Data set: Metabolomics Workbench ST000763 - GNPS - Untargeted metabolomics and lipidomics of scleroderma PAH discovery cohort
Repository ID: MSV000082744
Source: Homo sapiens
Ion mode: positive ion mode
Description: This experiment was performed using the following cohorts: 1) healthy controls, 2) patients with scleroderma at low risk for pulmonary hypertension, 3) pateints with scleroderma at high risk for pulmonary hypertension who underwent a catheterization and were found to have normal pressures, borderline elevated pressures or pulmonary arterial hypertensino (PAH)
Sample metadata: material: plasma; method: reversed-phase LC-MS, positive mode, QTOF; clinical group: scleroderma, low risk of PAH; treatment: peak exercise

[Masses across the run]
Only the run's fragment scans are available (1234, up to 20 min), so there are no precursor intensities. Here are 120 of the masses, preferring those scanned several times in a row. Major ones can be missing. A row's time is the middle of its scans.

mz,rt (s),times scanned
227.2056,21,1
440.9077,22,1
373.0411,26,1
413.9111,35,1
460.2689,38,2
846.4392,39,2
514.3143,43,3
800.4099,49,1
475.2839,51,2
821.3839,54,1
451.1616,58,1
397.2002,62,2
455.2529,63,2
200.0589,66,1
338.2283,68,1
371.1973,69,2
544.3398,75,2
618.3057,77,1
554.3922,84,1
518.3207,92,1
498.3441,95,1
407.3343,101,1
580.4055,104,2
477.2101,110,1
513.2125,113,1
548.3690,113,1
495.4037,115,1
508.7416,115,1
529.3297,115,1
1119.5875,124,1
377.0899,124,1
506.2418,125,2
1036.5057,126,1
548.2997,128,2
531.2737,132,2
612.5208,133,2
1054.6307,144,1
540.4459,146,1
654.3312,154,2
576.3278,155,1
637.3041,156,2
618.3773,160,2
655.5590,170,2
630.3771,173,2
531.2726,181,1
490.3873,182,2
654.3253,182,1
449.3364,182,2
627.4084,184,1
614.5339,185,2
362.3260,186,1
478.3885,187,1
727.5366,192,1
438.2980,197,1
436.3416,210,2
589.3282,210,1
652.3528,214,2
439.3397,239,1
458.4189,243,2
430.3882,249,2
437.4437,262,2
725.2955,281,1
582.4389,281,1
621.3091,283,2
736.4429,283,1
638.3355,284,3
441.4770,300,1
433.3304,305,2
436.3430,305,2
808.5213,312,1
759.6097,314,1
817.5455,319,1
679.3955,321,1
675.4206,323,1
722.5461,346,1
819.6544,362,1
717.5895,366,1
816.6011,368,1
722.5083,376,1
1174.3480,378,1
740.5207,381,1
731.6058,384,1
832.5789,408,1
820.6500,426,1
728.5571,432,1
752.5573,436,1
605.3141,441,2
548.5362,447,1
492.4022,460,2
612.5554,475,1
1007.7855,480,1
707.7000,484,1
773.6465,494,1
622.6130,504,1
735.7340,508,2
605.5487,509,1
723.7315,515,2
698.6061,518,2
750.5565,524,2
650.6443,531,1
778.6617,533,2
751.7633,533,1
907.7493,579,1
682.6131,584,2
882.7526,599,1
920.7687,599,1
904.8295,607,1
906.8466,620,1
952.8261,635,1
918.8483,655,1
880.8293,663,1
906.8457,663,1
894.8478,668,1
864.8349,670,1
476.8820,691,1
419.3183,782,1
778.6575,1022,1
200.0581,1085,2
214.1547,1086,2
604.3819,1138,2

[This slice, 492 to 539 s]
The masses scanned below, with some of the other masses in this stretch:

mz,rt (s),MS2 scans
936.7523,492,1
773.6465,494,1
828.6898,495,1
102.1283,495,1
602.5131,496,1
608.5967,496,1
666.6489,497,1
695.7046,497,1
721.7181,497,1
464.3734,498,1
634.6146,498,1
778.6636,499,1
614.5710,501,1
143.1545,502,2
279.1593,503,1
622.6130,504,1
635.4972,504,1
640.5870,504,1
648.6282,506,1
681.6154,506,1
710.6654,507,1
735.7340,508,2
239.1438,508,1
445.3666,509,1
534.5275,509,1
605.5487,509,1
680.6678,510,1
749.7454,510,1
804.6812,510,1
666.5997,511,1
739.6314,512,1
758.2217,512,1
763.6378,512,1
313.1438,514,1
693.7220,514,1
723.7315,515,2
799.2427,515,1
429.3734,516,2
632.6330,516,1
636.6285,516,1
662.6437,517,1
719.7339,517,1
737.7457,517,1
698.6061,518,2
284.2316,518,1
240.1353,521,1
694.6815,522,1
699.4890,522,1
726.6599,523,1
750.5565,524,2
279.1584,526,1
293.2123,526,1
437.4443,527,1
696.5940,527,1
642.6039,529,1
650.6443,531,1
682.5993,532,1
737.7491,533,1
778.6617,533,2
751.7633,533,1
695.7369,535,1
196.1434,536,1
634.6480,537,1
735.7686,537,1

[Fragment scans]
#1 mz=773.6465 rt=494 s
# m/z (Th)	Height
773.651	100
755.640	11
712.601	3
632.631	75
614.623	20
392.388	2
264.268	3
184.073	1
Tentatively the lipid PE-Cer 42:1;O2 (C44H89N2O6P, [M+H]+).
Assigned peaks: 773.651 C44H90N2O6P+ precursor; 755.640 C44H88N2O5P+ loss of H2O; 632.631 C42H82NO2+ loss of C2H8NO4P; 614.623 C42H80NO+; 264.268 C18H34N+

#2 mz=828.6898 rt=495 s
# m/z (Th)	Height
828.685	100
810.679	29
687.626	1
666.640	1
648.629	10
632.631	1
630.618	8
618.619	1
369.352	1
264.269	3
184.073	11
Losses from the precursor: H2O to 810.679, C6H12O6 to 648.629.

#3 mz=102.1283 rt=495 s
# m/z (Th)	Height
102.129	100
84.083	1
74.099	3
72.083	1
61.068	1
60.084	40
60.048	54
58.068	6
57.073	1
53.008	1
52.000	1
Ion formula probably C6H16N+.

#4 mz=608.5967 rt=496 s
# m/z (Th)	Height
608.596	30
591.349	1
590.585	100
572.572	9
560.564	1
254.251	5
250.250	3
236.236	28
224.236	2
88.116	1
Tentatively the lipid Cer 39:1;O2 (C39H77NO3, [M+H]+).
Assigned peaks: 608.596 C39H78NO3+ precursor; 590.585 C39H76NO2+ loss of H2O; 236.236 C16H30N+

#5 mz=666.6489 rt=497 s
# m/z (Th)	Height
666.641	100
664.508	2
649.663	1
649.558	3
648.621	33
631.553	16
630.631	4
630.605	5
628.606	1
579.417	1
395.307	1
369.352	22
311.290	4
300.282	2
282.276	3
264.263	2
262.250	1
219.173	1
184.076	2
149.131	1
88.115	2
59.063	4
Likely inorganic or metal-containing ion. A better scan would help confirm this.

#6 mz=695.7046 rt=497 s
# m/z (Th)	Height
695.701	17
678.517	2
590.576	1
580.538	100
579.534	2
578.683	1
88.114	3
Likely inorganic or metal-containing ion.

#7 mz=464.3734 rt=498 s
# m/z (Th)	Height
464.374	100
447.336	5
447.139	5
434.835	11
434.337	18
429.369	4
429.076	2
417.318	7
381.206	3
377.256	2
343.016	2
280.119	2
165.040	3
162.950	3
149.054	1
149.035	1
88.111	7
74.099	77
Ion formula probably C28H50NO4+. A better scan would help confirm this.

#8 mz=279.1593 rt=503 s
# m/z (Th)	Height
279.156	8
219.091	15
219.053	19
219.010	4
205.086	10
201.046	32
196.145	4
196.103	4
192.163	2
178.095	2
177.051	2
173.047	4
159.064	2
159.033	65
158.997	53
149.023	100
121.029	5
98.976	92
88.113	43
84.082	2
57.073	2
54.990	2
Likely calcium adduct ion: CaC10H27N2O4+.

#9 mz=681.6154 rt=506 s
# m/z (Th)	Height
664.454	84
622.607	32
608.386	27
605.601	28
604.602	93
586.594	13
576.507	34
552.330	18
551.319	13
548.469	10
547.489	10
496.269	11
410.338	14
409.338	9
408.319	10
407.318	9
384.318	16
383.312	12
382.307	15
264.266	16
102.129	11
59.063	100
Ion formula probably C41H81N2O5+. This ion alone may not settle the call.

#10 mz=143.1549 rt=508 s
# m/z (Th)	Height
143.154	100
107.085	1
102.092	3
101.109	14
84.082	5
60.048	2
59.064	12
Ion formula probably C8H19N2+. A better scan would help confirm this.

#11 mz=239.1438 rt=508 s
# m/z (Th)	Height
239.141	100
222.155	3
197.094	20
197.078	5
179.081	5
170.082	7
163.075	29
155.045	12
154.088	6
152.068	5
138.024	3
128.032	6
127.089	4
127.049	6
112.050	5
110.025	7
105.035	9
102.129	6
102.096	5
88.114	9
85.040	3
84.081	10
Not annotated.

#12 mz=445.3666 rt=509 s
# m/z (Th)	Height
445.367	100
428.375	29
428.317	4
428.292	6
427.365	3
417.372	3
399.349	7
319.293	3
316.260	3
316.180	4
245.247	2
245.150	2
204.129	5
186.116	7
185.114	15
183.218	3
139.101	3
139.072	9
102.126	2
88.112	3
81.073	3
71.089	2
Ion formula probably C29H49O3+. A better scan would help confirm this.

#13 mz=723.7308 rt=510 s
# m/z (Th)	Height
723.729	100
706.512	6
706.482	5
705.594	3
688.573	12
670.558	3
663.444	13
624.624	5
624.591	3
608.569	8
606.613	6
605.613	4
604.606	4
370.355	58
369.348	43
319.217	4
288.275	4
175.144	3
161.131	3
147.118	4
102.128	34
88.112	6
Low-mass fragments fit 102.128 C6H16N+, 88.112 C5H14N+. Ranked ion formulas (unconfirmed): C46H95N2O3+ 0.33.

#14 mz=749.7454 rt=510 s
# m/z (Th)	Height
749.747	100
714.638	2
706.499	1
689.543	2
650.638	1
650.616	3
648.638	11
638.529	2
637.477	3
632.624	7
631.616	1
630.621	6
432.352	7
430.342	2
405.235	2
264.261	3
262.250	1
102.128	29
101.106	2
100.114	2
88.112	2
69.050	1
Low-mass fragments fit 102.128 C6H16N+, 101.106 C5H13N2+, 88.112 C5H14N+. Ranked ion formulas (unconfirmed): C48H97N2O3+ 0.17.

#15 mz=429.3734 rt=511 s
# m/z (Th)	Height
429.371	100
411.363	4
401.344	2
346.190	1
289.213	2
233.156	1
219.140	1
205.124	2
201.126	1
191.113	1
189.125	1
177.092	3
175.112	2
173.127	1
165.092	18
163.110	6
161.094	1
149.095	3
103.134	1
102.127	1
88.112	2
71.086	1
The ion is C29H49O2+. A better scan would help confirm this.
Assigned peaks: 429.371 C29H49O2+ precursor; 411.363 C29H47O+ loss of H2O; 401.344 C27H45O2+ loss of C2H4; 201.126 C14H17O+; 177.092 C11H13O2+; 175.112 C12H15O+; 165.092 C10H13O2+; 149.095 C10H13O+; 71.086 C5H11+

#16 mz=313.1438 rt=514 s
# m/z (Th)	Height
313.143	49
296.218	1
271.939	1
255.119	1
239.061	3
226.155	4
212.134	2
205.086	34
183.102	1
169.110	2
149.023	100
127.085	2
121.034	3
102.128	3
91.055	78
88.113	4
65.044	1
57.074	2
[M+H]+ of C19H20O4; probably Benzyl butyl phthalate, CCCCOC(=O)c1ccccc1C(=O)OCc1ccccc1 or a near isomer. Class: Benzene and substituted derivatives.
Assigned peaks: 313.143 C19H21O4+ precursor; 205.086 C12H13O3+ loss of C7H8O; 149.023 C8H5O3+ loss of C11H16O; 91.055 C7H7+
Possible structures for C19H20O4 [M+H]+ (probability): Benzyl butyl phthalate, CCCCOC(=O)c1ccccc1C(=O)OCc1ccccc1 0.45; something else 0.55

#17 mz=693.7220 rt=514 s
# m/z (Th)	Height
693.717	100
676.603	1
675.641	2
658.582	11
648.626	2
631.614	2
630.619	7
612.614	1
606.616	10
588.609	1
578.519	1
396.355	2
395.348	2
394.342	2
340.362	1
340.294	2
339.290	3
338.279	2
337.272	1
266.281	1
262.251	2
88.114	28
Likely inorganic or metal-containing ion. A better scan would help confirm this.

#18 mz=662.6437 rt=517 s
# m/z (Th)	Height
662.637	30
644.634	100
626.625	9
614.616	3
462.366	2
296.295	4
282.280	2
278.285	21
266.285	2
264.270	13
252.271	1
Tentatively the lipid Cer 43:2;O2 (C43H83NO3, [M+H]+).
Assigned peaks: 662.637 C43H84NO3+ precursor; 644.634 C43H82NO2+ loss of H2O; 626.625 C43H80NO+ loss of 2 H2O; 296.295 C19H38NO+; 278.285 C19H36N+; 264.270 C18H34N+

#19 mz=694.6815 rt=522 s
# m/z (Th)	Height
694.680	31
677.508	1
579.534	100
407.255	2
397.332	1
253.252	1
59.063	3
Likely inorganic or metal-containing ion.

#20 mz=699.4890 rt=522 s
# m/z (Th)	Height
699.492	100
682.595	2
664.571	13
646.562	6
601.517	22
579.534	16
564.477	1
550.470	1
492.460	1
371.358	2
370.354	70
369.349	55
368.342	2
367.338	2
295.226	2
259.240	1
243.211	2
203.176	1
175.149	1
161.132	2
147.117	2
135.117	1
Ion formula probably C37H73NaO8P+. Class: Glycerophospholipids.
Assigned peaks: 699.492 C37H73NaO8P+ precursor; 601.517 C37H70NaO4+ loss of H3PO4; 579.534 C35H72NaO4+ loss of C2HO4P

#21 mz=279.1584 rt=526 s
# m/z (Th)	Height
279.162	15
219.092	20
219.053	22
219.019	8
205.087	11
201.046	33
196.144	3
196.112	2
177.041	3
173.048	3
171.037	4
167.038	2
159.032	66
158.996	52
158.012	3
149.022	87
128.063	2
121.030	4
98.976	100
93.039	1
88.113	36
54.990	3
Likely calcium adduct ion: CaC10H27N2O4+.

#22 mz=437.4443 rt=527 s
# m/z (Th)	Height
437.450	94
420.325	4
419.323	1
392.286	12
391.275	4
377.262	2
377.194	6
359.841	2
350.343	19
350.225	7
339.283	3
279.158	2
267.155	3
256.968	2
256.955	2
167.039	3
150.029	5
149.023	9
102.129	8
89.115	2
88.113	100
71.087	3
Low-mass fragments fit 102.129 C6H16N+, 88.113 C5H14N+. Ranked ion formulas (unconfirmed): C28H57N2O+ 0.19.

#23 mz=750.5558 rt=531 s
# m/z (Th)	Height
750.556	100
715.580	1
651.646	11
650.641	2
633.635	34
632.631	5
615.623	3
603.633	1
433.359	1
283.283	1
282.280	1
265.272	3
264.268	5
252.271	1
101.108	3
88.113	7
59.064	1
Low-mass fragments fit 101.108 C5H13N2+, 88.113 C5H14N+.

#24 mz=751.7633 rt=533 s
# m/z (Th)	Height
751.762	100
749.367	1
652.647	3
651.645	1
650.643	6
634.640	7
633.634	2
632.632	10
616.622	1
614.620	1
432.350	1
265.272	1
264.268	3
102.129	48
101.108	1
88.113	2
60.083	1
Low-mass fragments fit 102.129 C6H16N+. Ranked ion formulas (unconfirmed): C48H99N2O3+ 0.37.

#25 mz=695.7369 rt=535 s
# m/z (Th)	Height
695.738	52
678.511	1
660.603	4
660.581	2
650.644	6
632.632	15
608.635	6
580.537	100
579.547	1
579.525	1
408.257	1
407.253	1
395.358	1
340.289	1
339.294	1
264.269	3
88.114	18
Likely inorganic or metal-containing ion.

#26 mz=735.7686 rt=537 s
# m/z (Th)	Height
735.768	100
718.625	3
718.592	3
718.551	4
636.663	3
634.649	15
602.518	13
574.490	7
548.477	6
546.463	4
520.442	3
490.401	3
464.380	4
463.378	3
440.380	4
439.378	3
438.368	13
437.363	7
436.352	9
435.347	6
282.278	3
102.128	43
Low-mass fragments fit 102.128 C6H16N+. Ranked ion formulas (unconfirmed): C48H99N2O2+ 0.09.

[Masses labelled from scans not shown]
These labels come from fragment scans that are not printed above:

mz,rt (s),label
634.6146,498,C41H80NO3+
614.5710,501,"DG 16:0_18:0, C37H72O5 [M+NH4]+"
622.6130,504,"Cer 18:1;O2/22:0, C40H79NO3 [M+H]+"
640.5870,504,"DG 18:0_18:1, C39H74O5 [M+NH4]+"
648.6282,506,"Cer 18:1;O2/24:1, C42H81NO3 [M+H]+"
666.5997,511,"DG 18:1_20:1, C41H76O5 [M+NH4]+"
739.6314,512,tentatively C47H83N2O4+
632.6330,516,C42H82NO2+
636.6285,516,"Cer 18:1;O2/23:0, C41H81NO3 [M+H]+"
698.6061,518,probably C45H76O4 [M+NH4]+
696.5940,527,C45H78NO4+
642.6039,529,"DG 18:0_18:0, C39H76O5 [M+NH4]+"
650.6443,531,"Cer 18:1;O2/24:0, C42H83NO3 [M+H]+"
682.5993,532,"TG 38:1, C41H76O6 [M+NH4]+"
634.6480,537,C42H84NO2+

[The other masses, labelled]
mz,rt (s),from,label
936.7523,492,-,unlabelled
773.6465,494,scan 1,"tentatively PE-Cer 42:1;O2, C44H89N2O6P [M+H]+"
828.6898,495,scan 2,unlabelled
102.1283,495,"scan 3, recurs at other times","tentatively C6H16N+ (perhaps background, or a peak's tail)"
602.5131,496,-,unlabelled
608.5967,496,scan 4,"tentatively Cer 39:1;O2, C39H77NO3 [M+H]+"
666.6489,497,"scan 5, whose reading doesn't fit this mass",unlabelled
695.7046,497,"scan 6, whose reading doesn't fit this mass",unlabelled
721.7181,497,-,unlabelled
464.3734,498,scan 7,tentatively C28H50NO4+
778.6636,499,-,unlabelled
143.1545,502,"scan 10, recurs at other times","tentatively C8H19N2+ (perhaps background, or a peak's tail)"
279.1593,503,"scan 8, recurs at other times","probably a calcium adduct ion (perhaps background, or a peak's tail)"
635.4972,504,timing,probably [M+K]+ of the molecule that gives 614.5710 (DG 16:0_18:0)
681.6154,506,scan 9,tentatively C41H81N2O5+
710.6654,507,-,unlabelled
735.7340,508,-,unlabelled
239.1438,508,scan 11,unlabelled
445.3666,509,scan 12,tentatively C29H49O3+
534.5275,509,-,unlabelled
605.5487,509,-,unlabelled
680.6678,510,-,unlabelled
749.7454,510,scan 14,unlabelled
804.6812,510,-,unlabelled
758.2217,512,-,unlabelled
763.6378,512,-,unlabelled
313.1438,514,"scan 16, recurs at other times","likely Benzyl butyl phthalate or an isomer, C19H20O4 [M+H]+, usually a lab contaminant (perhaps background, or a peak's tail)"
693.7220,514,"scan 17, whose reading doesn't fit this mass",unlabelled
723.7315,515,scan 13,unlabelled
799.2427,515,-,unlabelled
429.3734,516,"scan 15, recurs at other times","probably C29H49O2+ (perhaps background, or a peak's tail)"
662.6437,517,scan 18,"tentatively Cer 43:2;O2, C43H83NO3 [M+H]+"
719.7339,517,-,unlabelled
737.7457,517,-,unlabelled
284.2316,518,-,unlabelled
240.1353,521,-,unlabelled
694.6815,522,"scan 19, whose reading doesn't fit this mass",unlabelled
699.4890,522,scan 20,tentatively C37H73NaO8P+
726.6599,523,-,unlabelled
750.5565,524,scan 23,unlabelled
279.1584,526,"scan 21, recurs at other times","probably a calcium adduct ion (perhaps background, or a peak's tail)"
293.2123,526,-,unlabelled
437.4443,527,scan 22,unlabelled
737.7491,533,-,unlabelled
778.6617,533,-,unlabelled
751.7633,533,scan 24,unlabelled
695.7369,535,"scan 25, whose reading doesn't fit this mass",unlabelled
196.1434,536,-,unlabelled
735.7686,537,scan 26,unlabelled

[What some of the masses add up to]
- At 501 s, 2 masses probably come from one molecule, DG 16:0_18:0 (C37H72O5): 614.5710 [M+NH4]+ and 635.4972 [M+K]+.